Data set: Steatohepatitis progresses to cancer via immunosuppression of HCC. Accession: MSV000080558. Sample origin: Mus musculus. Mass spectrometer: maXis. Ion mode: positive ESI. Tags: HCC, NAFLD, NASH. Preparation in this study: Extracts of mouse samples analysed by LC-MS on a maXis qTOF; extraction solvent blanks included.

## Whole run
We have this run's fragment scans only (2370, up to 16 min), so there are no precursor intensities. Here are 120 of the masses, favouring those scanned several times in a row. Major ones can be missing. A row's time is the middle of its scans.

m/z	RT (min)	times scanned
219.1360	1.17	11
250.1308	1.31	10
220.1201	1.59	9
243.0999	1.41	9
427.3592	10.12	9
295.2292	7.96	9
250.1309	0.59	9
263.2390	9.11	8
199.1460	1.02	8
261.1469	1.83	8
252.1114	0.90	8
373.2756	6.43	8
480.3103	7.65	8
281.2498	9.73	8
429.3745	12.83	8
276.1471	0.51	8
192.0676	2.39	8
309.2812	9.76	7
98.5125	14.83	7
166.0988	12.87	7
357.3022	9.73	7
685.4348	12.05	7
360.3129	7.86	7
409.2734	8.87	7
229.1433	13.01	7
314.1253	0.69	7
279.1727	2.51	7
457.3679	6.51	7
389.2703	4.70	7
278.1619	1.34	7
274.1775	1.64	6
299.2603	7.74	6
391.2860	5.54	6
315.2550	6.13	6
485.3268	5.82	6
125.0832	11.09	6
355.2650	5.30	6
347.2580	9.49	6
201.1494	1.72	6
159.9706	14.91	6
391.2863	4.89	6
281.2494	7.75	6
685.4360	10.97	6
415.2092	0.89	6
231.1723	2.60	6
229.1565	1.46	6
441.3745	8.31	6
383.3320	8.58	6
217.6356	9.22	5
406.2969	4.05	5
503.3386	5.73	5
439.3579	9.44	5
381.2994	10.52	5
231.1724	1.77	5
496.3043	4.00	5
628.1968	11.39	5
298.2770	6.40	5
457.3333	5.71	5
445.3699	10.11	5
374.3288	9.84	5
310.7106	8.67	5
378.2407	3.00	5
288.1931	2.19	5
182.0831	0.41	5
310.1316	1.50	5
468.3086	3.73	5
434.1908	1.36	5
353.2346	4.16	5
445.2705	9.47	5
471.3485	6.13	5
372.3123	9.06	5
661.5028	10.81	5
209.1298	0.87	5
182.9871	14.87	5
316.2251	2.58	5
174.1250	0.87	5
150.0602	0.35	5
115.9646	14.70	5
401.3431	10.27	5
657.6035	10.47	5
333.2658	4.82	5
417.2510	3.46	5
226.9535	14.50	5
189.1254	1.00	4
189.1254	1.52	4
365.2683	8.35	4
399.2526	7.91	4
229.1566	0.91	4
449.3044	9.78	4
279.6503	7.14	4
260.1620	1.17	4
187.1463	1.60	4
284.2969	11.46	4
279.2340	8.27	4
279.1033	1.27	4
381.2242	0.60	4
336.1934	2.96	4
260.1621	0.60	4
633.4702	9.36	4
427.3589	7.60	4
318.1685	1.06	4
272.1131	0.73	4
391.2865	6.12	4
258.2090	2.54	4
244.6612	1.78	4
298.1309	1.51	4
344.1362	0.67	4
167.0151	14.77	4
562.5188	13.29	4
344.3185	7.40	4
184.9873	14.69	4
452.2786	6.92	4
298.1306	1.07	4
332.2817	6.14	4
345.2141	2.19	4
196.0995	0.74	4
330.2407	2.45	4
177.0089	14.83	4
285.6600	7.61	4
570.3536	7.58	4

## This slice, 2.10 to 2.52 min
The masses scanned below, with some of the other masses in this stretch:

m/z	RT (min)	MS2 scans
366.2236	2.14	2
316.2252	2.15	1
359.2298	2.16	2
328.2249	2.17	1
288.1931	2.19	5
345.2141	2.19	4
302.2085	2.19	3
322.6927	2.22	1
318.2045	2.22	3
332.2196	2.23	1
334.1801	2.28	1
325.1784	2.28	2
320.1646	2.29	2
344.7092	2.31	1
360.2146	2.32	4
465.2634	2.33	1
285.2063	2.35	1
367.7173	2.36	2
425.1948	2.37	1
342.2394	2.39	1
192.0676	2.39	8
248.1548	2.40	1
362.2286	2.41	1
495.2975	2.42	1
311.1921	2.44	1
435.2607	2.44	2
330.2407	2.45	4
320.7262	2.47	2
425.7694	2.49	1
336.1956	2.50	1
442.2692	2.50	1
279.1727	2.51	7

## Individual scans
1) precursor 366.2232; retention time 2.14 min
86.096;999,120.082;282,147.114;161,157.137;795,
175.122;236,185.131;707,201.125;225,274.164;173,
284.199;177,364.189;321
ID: By mass alone: 120.082 C8H10N+, 86.096 C5H12N+.

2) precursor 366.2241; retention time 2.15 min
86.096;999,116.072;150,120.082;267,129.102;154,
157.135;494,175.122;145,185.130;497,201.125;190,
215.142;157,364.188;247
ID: By mass alone: 120.082 C8H10N+, 116.072 C5H10NO2+, 86.096 C5H12N+.

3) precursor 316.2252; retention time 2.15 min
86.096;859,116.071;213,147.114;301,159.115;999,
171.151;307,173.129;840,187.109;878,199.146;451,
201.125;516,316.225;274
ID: Ion C15H30N3O4+, likely [M+H]+ of C15H29N3O4; structure open.
Peak assignments: 316.225: precursor | 201.125: C9H17N2O3+ | 199.146: C10H19N2O2+ | 187.109: C8H15N2O3+ | 173.129: C8H17N2O2+ | 171.151: C9H19N2O+ | 147.114: C6H15N2O2+ | 116.071: C5H10NO2+ | 86.096: C5H12N+

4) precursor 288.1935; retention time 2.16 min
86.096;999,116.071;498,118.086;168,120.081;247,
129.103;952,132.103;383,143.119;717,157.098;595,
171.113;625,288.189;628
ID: Formula candidates: C13H26N3O4+ 0.87. Top candidate: [M+H]+ of C13H25N3O4. Assuming C13H26N3O4+: assigned product ions: 171.113 C8H15N2O2+, 157.098 C7H13N2O2+, 143.119 C7H15N2O+, 132.103 C6H14NO2+, 129.103 C6H13N2O+, 120.081 C8H10N+, 118.086 C5H12NO2+, 116.071 C5H10NO2+, 86.096 C5H12N+.

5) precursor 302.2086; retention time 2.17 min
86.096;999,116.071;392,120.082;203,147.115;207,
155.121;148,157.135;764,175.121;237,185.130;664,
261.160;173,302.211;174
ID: Ion C14H28N3O4+, likely [M+H]+ of C14H27N3O4; structure open.
Candidates for C14H27N3O4 [M+H]+, with the chance of each: Ala-Ile-Val, CCC(C)C(NC(=O)C(C)N)C(=O)NC(C(=O)O)C(C)C, p=6% | Ala-Leu-Val, CC(C)CC(NC(=O)C(C)N)C(=O)NC(C(=O)O)C(C)C, p=4% | something else, p=90%
Peak assignments: 302.211: precursor | 185.130: C9H17N2O2+ | 157.135: C8H17N2O+ | 147.115: C6H15N2O2+ | 120.082: C8H10N+ | 116.071: C5H10NO2+ | 86.096: C5H12N+

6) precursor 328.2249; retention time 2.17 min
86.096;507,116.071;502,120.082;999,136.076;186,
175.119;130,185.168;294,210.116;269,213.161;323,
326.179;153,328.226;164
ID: Ion formula probably C16H30N3O4+. A better scan would help confirm this.
Candidates for C16H29N3O4 [M+H]+, with the chance of each: Ile-Val-Pro, CCC(C)C(N)C(=O)NC(C(=O)N1CCCC1C(=O)O)C(C)C, p=10% | Leu-Val-Pro, CC(C)CC(N)C(=O)NC(C(=O)N1CCCC1C(=O)O)C(C)C, p=10% | Val-Ile-Pro, CCC(C)C(NC(=O)C(N)C(C)C)C(=O)N1CCCC1C(=O)O, p=9% | Val-Leu-Pro, CC(C)CC(NC(=O)C(N)C(C)C)C(=O)N1CCCC1C(=O)O, p=8% | something else, p=63%
Peak assignments: 328.226: precursor | 213.161: C11H21N2O2+ | 136.076: C8H10NO+ | 120.082: C8H10N+ | 116.071: C5H10NO2+ | 86.096: C5H12N+

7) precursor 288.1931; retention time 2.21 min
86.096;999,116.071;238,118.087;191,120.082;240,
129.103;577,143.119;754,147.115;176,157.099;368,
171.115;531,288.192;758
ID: Ion C13H26N3O4+, likely [M+H]+ of C13H25N3O4; structure open.
Candidates for C13H25N3O4 [M+H]+, with the chance of each: Gly-Val-Leu, CC(C)CC(NC(=O)C(NC(=O)CN)C(C)C)C(=O)O, p=16% | Gly-Leu-Val, CC(C)CC(NC(=O)CN)C(=O)NC(C(=O)O)C(C)C, p=11% | Gly-Val-Ile, CCC(C)C(NC(=O)C(NC(=O)CN)C(C)C)C(=O)O, p=9% | Gly-Ile-Val, CCC(C)C(NC(=O)CN)C(=O)NC(C(=O)O)C(C)C, p=7% | something else, p=57%
Peak assignments: 288.192: precursor | 171.115: C8H15N2O2+ | 157.099: C7H13N2O2+ | 143.119: C7H15N2O+ | 129.103: C6H13N2O+ | 120.082: C8H10N+ | 118.087: C5H12NO2+ | 116.071: C5H10NO2+ | 86.096: C5H12N+

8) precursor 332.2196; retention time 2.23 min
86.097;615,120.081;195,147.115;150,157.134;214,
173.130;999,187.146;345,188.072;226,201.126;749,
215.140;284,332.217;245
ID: Ion formula probably C15H30N3O5+.
Candidates for C15H29N3O5 [M+H]+, with the chance of each: Ser-Leu-Leu, CC(C)CC(NC(=O)C(CC(C)C)NC(=O)C(N)CO)C(=O)O, p=20% | Ser-Ile-Ile, CCC(C)C(NC(=O)C(NC(=O)C(N)CO)C(C)CC)C(=O)O, p=8% | Ser-Ile-Leu, CCC(C)C(NC(=O)C(N)CO)C(=O)NC(CC(C)C)C(=O)O, p=7% | Ser-Leu-Ile, CCC(C)C(NC(=O)C(CC(C)C)NC(=O)C(N)CO)C(=O)O, p=4% | something else, p=61%
Peak assignments: 332.217: precursor | 215.140: C10H19N2O3+ | 201.126: C9H17N2O3+ | 187.146: C9H19N2O2+ | 173.130: C8H17N2O2+ | 157.134: C8H17N2O+ | 147.115: C6H15N2O2+ | 120.081: C8H10N+ | 86.097: C5H12N+

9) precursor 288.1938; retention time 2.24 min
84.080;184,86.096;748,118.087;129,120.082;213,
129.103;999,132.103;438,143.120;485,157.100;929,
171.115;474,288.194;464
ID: Ion C13H26N3O4+, likely [M+H]+ of C13H25N3O4; structure open.
Candidates for C13H25N3O4 [M+H]+, with the chance of each: Gly-Val-Leu, CC(C)CC(NC(=O)C(NC(=O)CN)C(C)C)C(=O)O, p=16% | Gly-Leu-Val, CC(C)CC(NC(=O)CN)C(=O)NC(C(=O)O)C(C)C, p=11% | Gly-Val-Ile, CCC(C)C(NC(=O)C(NC(=O)CN)C(C)C)C(=O)O, p=9% | Gly-Ile-Val, CCC(C)C(NC(=O)CN)C(=O)NC(C(=O)O)C(C)C, p=7% | something else, p=57%
Peak assignments: 288.194: precursor | 132.103: C6H14NO2+ | 129.103: C6H13N2O+ | 120.082: C8H10N+ | 118.087: C5H12NO2+ | 86.096: C5H12N+ | 84.080: C5H10N+

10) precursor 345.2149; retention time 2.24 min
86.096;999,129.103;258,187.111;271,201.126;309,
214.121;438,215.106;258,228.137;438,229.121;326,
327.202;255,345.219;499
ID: Ion formula probably C15H29N4O5+. A better scan would help confirm this.
Peak assignments: 327.202: C15H27N4O4+ (loss of H2O) | 229.121: C10H17N2O4+ | 201.126: C9H17N2O3+ | 129.103: C6H13N2O+ | 86.096: C5H12N+

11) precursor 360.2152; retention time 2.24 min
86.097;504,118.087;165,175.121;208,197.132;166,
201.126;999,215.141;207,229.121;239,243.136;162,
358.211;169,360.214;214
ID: Ion C16H30N3O6+, likely [M+H]+ of C16H29N3O6; structure open. A better scan would help confirm this.
Peak assignments: 360.214: precursor | 243.136: C11H19N2O4+ | 215.141: C10H19N2O3+ | 201.126: C9H17N2O3+ | 197.132: C15H17+ | 118.087: C5H12NO2+ | 86.097: C5H12N+

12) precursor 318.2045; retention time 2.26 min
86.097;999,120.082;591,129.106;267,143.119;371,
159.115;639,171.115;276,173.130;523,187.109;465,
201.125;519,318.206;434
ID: Ion formula probably C14H28N3O5+. A better scan would help confirm this.
Candidates for C14H27N3O5 [M+H]+, with the chance of each: Ser-Ile-Val, CCC(C)C(NC(=O)C(N)CO)C(=O)NC(C(=O)O)C(C)C, p=15% | Leu-Ser-Val, CC(C)CC(N)C(=O)NC(CO)C(=O)NC(C(=O)O)C(C)C, p=7% | Ile-Ser-Val, CCC(C)C(N)C(=O)NC(CO)C(=O)NC(C(=O)O)C(C)C, p=7% | Ser-Leu-Val, CC(C)CC(NC(=O)C(N)CO)C(=O)NC(C(=O)O)C(C)C, p=5% | something else, p=66%
Peak assignments: 318.206: precursor | 201.125: C9H17N2O3+ | 187.109: C8H15N2O3+ | 173.130: C8H17N2O2+ | 171.115: C8H15N2O2+ | 159.115: C7H15N2O2+ | 143.119: C7H15N2O+ | 120.082: C8H10N+ | 86.097: C5H12N+

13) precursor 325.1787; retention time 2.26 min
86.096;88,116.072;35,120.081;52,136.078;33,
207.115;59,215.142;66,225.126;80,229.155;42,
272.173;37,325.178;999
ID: Ion formula probably C16H25N2O5+.
Peak assignments: 325.178: precursor | 229.155: C11H21N2O3+ (loss of C5H4O2) | 225.126: C11H17N2O3+ | 207.115: C11H15N2O2+ | 120.081: C8H10N+ | 116.072: C5H10NO2+ | 86.096: C5H12N+

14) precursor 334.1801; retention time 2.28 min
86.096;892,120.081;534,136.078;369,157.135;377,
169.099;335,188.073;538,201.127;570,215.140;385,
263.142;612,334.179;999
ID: Ion C17H24N3O4+, likely [M+H]+ of C17H23N3O4; structure open. A better scan would help confirm this.
Peak assignments: 334.179: precursor | 263.142: C14H19N2O3+ (loss of C3H5NO) | 215.140: C10H19N2O3+ | 188.073: C11H10NO2+ | 169.099: C8H13N2O2+ | 157.135: C8H17N2O+ | 120.081: C8H10N+ | 86.096: C5H12N+

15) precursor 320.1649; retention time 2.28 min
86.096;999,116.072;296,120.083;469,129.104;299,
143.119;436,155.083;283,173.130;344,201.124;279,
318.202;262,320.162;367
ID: Ion C13H26N3O4S+, likely [M+H]+ of C13H25N3O4S; structure open.
Candidates for C13H25N3O4S [M+H]+, with the chance of each: Leu-Gly-Met, CSCCC(NC(=O)CNC(=O)C(N)CC(C)C)C(=O)O, p=21% | Gly-Leu-Met, CSCCC(NC(=O)C(CC(C)C)NC(=O)CN)C(=O)O, p=11% | Gly-Met-Leu, CSCCC(NC(=O)CN)C(=O)NC(CC(C)C)C(=O)O, p=7% | Met-Gly-Leu, CSCCC(N)C(=O)NCC(=O)NC(CC(C)C)C(=O)O, p=5% | Gly-Ile-Met, CCC(C)C(NC(=O)CN)C(=O)NC(CCSC)C(=O)O, p=4% | something else, p=52%
Peak assignments: 320.162: precursor | 201.124: C9H17N2O3+ | 173.130: C8H17N2O2+ | 155.083: C7H11N2O2+ | 143.119: C7H15N2O+ | 129.104: C6H13N2O+ | 120.083: C5H14NS+ | 116.072: C5H10NO2+ | 86.096: C5H12N+

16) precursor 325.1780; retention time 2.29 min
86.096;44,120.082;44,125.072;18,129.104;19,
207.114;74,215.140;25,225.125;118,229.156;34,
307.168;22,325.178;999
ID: Formula candidates: C16H25N2O5+ 0.43. Neutral losses: H2O to 307.168. By mass alone: 129.104 C6H13N2O+, 120.082 C8H10N+, 86.096 C5H12N+.

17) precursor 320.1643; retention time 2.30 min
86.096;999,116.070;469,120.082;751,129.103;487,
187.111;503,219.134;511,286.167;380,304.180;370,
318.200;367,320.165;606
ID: Ion formula probably C16H22N3O4+. A better scan would help confirm this.
Candidates for C16H21N3O4 [M+H]+, with the chance of each: Gly-Phe-Pro, NCC(=O)NC(Cc1ccccc1)C(=O)N1CCCC1C(=O)O, p=6% | Gly-Pro-Phe, NCC(=O)N1CCCC1C(=O)NC(Cc1ccccc1)C(=O)O, p=6% | something else, p=88%
Peak assignments: 320.165: precursor | 129.103: C6H13N2O+ | 120.082: C8H10N+ | 116.070: C5H10NO2+ | 86.096: C5H12N+

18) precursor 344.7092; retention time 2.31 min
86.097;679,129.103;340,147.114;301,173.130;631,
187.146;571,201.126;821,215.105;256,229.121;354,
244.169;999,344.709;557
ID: By mass alone: 86.097 C5H12N+.

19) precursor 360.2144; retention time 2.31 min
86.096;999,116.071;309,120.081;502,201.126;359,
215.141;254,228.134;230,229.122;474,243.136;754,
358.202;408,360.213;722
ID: Ion C16H30N3O6+, likely [M+H]+ of C16H29N3O6; structure open.
Peak assignments: 360.213: precursor | 243.136: C11H19N2O4+ | 229.122: C15H17O2+ | 228.134: C10H18N3O3+ | 215.141: C10H19N2O3+ | 120.081: C8H10N+ | 116.071: C5H10NO2+ | 86.096: C5H12N+

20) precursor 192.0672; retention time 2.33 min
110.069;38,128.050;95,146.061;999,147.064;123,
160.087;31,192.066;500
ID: Ion C10H10NO3+, likely [M+H]+ of C10H9NO3; structure open. A better scan would help confirm this.
Candidates for C10H9NO3 [M+H]+, with the chance of each: (2-oxo-2,3-dihydro-1H-indol-3-yl)acetic acid, O=C(O)CC1C(O)=Nc2ccccc21, p=20% | 3-oxo-2,4-dihydro-1H-quinoline-2-carboxylic acid, O=C(O)C1Nc2ccccc2CC1=O, p=6% | 2-oxo-1,2,3,4-tetrahydroquinoline-4-carboxylic acid, O=C(O)C1CC(O)=Nc2ccccc21, p=3% | 5-hydroxyindole-3-acetic acid, O=C(O)Cc1c[nH]c2ccc(O)cc12, p=3% | something else, p=68%
Peak assignments: 192.066: precursor | 146.061: C9H8NO+ (loss of CH2O2) | 128.050: C9H6N+ (loss of CH2O2 + H2O)

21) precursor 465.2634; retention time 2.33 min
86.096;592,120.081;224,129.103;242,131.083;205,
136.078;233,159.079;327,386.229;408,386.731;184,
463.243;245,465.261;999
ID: By mass alone: 86.096 C5H12N+.

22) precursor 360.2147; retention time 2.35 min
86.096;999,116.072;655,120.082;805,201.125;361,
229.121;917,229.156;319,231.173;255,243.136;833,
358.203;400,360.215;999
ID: Ion C16H30N3O6+, likely [M+H]+ of C16H29N3O6; structure open.
Peak assignments: 360.215: precursor | 243.136: C11H19N2O4+ | 229.156: C11H21N2O3+ | 229.121: C10H17N2O4+ | 201.125: C9H17N2O3+ | 120.082: C8H10N+ | 116.072: C5H10NO2+ | 86.096: C5H12N+

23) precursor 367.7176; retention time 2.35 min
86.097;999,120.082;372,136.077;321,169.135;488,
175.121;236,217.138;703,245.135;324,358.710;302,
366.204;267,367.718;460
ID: By mass alone: 120.082 C8H10N+, 86.097 C5H12N+.

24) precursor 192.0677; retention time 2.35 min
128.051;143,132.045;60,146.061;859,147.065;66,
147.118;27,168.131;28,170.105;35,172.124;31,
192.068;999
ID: [M+H]+ of C10H9NO3, probably (2-oxo-2,3-dihydro-1H-indol-3-yl)acetic acid, O=C(O)CC1C(O)=Nc2ccccc21. A better scan would help confirm this.
Candidates for C10H9NO3 [M+H]+, with the chance of each: (2-oxo-2,3-dihydro-1H-indol-3-yl)acetic acid, O=C(O)CC1C(O)=Nc2ccccc21, p=82% | something else, p=18%
Peak assignments: 192.068: precursor | 146.061: C9H8NO+ (loss of CH2O2) | 132.045: C8H6NO+ from *C1C(O)=Nc2ccccc21 | 128.051: C9H6N+ (loss of CH2O2 + H2O)

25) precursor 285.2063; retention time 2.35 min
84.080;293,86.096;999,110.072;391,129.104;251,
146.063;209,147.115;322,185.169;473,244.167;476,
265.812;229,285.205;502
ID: By mass alone: 86.096 C5H12N+, 84.080 C5H10N+.

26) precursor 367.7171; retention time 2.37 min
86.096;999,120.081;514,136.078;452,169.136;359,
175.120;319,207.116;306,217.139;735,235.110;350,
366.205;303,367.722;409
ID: By mass alone: 120.081 C8H10N+, 86.096 C5H12N+.

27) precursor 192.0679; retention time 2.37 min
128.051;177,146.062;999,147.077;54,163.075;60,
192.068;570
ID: Ion C10H10NO3+, likely [M+H]+ of C10H9NO3; structure open. A better scan would help confirm this.
Candidates for C10H9NO3 [M+H]+, with the chance of each: (2-oxo-2,3-dihydro-1H-indol-3-yl)acetic acid, O=C(O)CC1C(O)=Nc2ccccc21, p=20% | 3-oxo-2,4-dihydro-1H-quinoline-2-carboxylic acid, O=C(O)C1Nc2ccccc2CC1=O, p=6% | 2-oxo-1,2,3,4-tetrahydroquinoline-4-carboxylic acid, O=C(O)C1CC(O)=Nc2ccccc21, p=3% | 5-hydroxyindole-3-acetic acid, O=C(O)Cc1c[nH]c2ccc(O)cc12, p=3% | something else, p=68%
Peak assignments: 192.068: precursor | 146.062: C9H8NO+ (loss of CH2O2) | 128.051: C9H6N+ (loss of CH2O2 + H2O)

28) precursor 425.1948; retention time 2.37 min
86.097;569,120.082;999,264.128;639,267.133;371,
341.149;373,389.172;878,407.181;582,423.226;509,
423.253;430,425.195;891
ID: Ion formula probably C21H25N6O4+.
Peak assignments: 425.195: precursor | 407.181: C21H23N6O3+ (loss of H2O) | 389.172: C21H21N6O2+ (loss of 2 H2O) | 267.133: C13H19N2O4+ | 264.128: C15H14N5+ | 120.082: C8H10N+ | 86.097: C5H12N+

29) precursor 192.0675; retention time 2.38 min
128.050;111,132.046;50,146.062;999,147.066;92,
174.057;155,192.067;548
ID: Tentatively (2-oxo-2,3-dihydro-1H-indol-3-yl)acetic acid, O=C(O)CC1C(O)=Nc2ccccc21 (C10H9NO3, [M+H]+). A better scan would help confirm this.
Candidates for C10H9NO3 [M+H]+, with the chance of each: (2-oxo-2,3-dihydro-1H-indol-3-yl)acetic acid, O=C(O)CC1C(O)=Nc2ccccc21, p=69% | 4-hydroxy-1,2-dihydroquinoline-2-carboxylic acid, O=C(O)C1C=C(O)c2ccccc2N1, p=3% | something else, p=28%
Peak assignments: 192.067: precursor | 174.057: C10H8NO2+ (loss of H2O) | 146.062: C9H8NO+ (loss of CH2O2) | 132.046: C8H6NO+ (loss of C2H4O2) | 128.050: C9H6N+ (loss of CH2O2 + H2O)

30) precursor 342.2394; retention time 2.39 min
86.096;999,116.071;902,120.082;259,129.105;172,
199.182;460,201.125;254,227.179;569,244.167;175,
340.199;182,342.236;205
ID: Ion formula probably C17H32N3O4+.
Candidates for C17H31N3O4 [M+H]+, with the chance of each: Leu-Ile-Pro, CCC(C)C(NC(=O)C(N)CC(C)C)C(=O)N1CCCC1C(=O)O, p=19% | Ile-Leu-Pro, CCC(C)C(N)C(=O)NC(CC(C)C)C(=O)N1CCCC1C(=O)O, p=14% | Leu-Leu-Pro, CC(C)CC(N)C(=O)NC(CC(C)C)C(=O)N1CCCC1C(=O)O, p=14% | Ile-Ile-Pro, CCC(C)C(N)C(=O)NC(C(=O)N1CCCC1C(=O)O)C(C)CC, p=8% | something else, p=45%
Peak assignments: 342.236: precursor | 244.167: C11H22N3O3+ (loss of C6H10O) | 227.179: C12H23N2O2+ | 201.125: C9H17N2O3+ | 199.182: C11H23N2O+ | 120.082: C8H10N+ | 116.071: C5H10NO2+ | 86.096: C5H12N+

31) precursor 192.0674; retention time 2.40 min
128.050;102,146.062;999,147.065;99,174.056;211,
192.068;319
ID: [M+H]+ of C10H9NO3, probably (2-oxo-2,3-dihydro-1H-indol-3-yl)acetic acid, O=C(O)CC1C(O)=Nc2ccccc21. Class: Indoles and derivatives.
Candidates for C10H9NO3 [M+H]+, with the chance of each: (2-oxo-2,3-dihydro-1H-indol-3-yl)acetic acid, O=C(O)CC1C(O)=Nc2ccccc21, p=78% | 4-hydroxy-1,2-dihydroquinoline-2-carboxylic acid, O=C(O)C1C=C(O)c2ccccc2N1, p=3% | something else, p=19%
Peak assignments: 192.068: precursor | 174.056: C10H8NO2+ (loss of H2O) | 146.062: C9H8NO+ (loss of CH2O2) | 128.050: C9H6N+ (loss of CH2O2 + H2O)

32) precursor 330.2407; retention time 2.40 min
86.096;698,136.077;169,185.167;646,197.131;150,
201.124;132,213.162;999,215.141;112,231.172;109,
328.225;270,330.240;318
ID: [M+H]+ of C16H31N3O4; a weak lead is Ile-Val-Val, CCC(C)C(N)C(=O)NC(C(=O)NC(C(=O)O)C(C)C)C(C)C or something close to it.
Candidates for C16H31N3O4 [M+H]+, with the chance of each: Ile-Val-Val, CCC(C)C(N)C(=O)NC(C(=O)NC(C(=O)O)C(C)C)C(C)C, p=8% | Leu-Val-Val, CC(C)CC(N)C(=O)NC(C(=O)NC(C(=O)O)C(C)C)C(C)C, p=6% | something else, p=86%
Peak assignments: 330.240: precursor | 231.172: C11H23N2O3+ (loss of C5H9NO) | 215.141: C10H19N2O3+ | 213.162: C11H21N2O2+ | 201.124: C9H17N2O3+ | 197.131: C10H17N2O2+ | 185.167: C10H21N2O+ | 136.077: C8H10NO+ | 86.096: C5H12N+

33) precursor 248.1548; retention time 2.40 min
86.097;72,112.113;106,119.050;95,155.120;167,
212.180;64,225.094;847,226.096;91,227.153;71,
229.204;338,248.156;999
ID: By mass alone: 155.120 C8H15N2O+, 112.113 C7H14N+, 86.097 C5H12N+.

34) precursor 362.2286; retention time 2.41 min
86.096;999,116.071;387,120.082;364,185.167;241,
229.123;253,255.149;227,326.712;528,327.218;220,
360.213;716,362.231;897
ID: By mass alone: 116.071 C5H10NO2+, 86.096 C5H12N+.

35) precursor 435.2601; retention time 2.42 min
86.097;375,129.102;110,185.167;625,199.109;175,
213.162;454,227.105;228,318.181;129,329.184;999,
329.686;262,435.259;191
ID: By mass alone: 86.097 C5H12N+.

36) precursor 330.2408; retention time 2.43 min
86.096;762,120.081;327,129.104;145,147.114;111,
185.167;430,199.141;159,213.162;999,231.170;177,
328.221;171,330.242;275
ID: [M+H]+ of C16H31N3O4; a weak lead is Ile-Val-Val, CCC(C)C(N)C(=O)NC(C(=O)NC(C(=O)O)C(C)C)C(C)C or something close to it.
Candidates for C16H31N3O4 [M+H]+, with the chance of each: Ile-Val-Val, CCC(C)C(N)C(=O)NC(C(=O)NC(C(=O)O)C(C)C)C(C)C, p=8% | Leu-Val-Val, CC(C)CC(N)C(=O)NC(C(=O)NC(C(=O)O)C(C)C)C(C)C, p=6% | something else, p=86%
Peak assignments: 330.242: precursor | 231.170: C11H23N2O3+ (loss of C5H9NO) | 213.162: C11H21N2O2+ | 185.167: C10H21N2O+ | 147.114: C6H15N2O2+ | 129.104: C6H13N2O+ | 120.081: C8H10N+ | 86.096: C5H12N+

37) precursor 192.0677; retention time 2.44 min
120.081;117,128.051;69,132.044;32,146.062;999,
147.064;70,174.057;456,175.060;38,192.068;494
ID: [M+H]+ of C10H9NO3, probably (2-oxo-2,3-dihydro-1H-indol-3-yl)acetic acid, O=C(O)CC1C(O)=Nc2ccccc21.
Candidates for C10H9NO3 [M+H]+, with the chance of each: (2-oxo-2,3-dihydro-1H-indol-3-yl)acetic acid, O=C(O)CC1C(O)=Nc2ccccc21, p=78% | 4-hydroxy-1,2-dihydroquinoline-2-carboxylic acid, O=C(O)C1C=C(O)c2ccccc2N1, p=3% | something else, p=19%
Peak assignments: 192.068: precursor | 174.057: C10H8NO2+ (loss of H2O) | 146.062: C9H8NO+ (loss of CH2O2) | 128.051: C9H6N+ (loss of CH2O2 + H2O) | 120.081: C8H10N+ (loss of C2O3)

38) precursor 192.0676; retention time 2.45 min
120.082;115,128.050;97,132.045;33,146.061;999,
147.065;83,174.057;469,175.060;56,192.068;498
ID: [M+H]+ of C10H9NO3, probably (2-oxo-2,3-dihydro-1H-indol-3-yl)acetic acid, O=C(O)CC1C(O)=Nc2ccccc21.
Candidates for C10H9NO3 [M+H]+, with the chance of each: (2-oxo-2,3-dihydro-1H-indol-3-yl)acetic acid, O=C(O)CC1C(O)=Nc2ccccc21, p=78% | 4-hydroxy-1,2-dihydroquinoline-2-carboxylic acid, O=C(O)C1C=C(O)c2ccccc2N1, p=3% | something else, p=19%
Peak assignments: 192.068: precursor | 174.057: C10H8NO2+ (loss of H2O) | 146.061: C9H8NO+ (loss of CH2O2) | 128.050: C9H6N+ (loss of CH2O2 + H2O) | 120.082: C8H10N+ (loss of C2O3)

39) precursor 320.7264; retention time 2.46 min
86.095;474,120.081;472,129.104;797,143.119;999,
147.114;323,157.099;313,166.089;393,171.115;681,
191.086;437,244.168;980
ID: By mass alone: 86.095 C5H12N+.

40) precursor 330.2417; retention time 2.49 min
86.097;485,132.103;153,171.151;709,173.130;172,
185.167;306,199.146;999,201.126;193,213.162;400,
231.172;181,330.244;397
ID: Ion C16H32N3O4+, likely [M+H]+ of C16H31N3O4; structure open.
Candidates for C16H31N3O4 [M+H]+, with the chance of each: Leu-Val-Val, CC(C)CC(N)C(=O)NC(C(=O)NC(C(=O)O)C(C)C)C(C)C, p=8% | Ile-Val-Val, CCC(C)C(N)C(=O)NC(C(=O)NC(C(=O)O)C(C)C)C(C)C, p=4% | something else, p=88%
Peak assignments: 330.244: precursor | 231.172: C11H23N2O3+ (loss of C5H9NO) | 213.162: C11H21N2O2+ | 199.146: C10H19N2O2+ | 185.167: C10H21N2O+ | 173.130: C8H17N2O2+ | 171.151: C9H19N2O+ | 132.103: C6H14NO2+ | 86.097: C5H12N+

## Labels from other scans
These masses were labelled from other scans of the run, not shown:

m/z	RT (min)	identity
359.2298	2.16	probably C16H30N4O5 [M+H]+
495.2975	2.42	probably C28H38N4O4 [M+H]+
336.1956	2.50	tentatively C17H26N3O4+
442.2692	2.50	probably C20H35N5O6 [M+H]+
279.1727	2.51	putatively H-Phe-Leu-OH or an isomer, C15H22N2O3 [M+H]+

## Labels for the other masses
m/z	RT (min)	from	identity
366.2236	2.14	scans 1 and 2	unassigned
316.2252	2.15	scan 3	probably C15H29N3O4 [M+H]+
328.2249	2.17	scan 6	tentatively C16H30N3O4+
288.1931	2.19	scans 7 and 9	probably C13H25N3O4 [M+H]+
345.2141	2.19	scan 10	tentatively C15H29N4O5+
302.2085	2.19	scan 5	probably C14H27N3O4 [M+H]+
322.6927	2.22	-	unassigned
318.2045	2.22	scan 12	tentatively C14H28N3O5+
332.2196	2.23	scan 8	tentatively C15H30N3O5+
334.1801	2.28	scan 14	probably C17H23N3O4 [M+H]+
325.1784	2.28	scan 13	tentatively C16H25N2O5+
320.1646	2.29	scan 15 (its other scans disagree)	probably C13H25N3O4S [M+H]+
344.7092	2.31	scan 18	unassigned
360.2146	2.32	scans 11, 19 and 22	probably C16H29N3O6 [M+H]+
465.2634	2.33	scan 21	unassigned
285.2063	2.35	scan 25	unassigned
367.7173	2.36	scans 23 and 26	unassigned
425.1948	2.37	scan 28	tentatively C21H25N6O4+
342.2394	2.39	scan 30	tentatively C17H32N3O4+
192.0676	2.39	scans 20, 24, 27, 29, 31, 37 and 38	likely (2-oxo-2,3-dihydro-1H-indol-3-yl)acetic acid, C10H9NO3 [M+H]+
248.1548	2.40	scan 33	unassigned
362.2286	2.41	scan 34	unassigned
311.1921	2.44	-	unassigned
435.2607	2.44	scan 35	unassigned
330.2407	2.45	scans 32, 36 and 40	tentatively Ile-Val-Val or an isomer, C16H31N3O4 [M+H]+
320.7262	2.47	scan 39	unassigned
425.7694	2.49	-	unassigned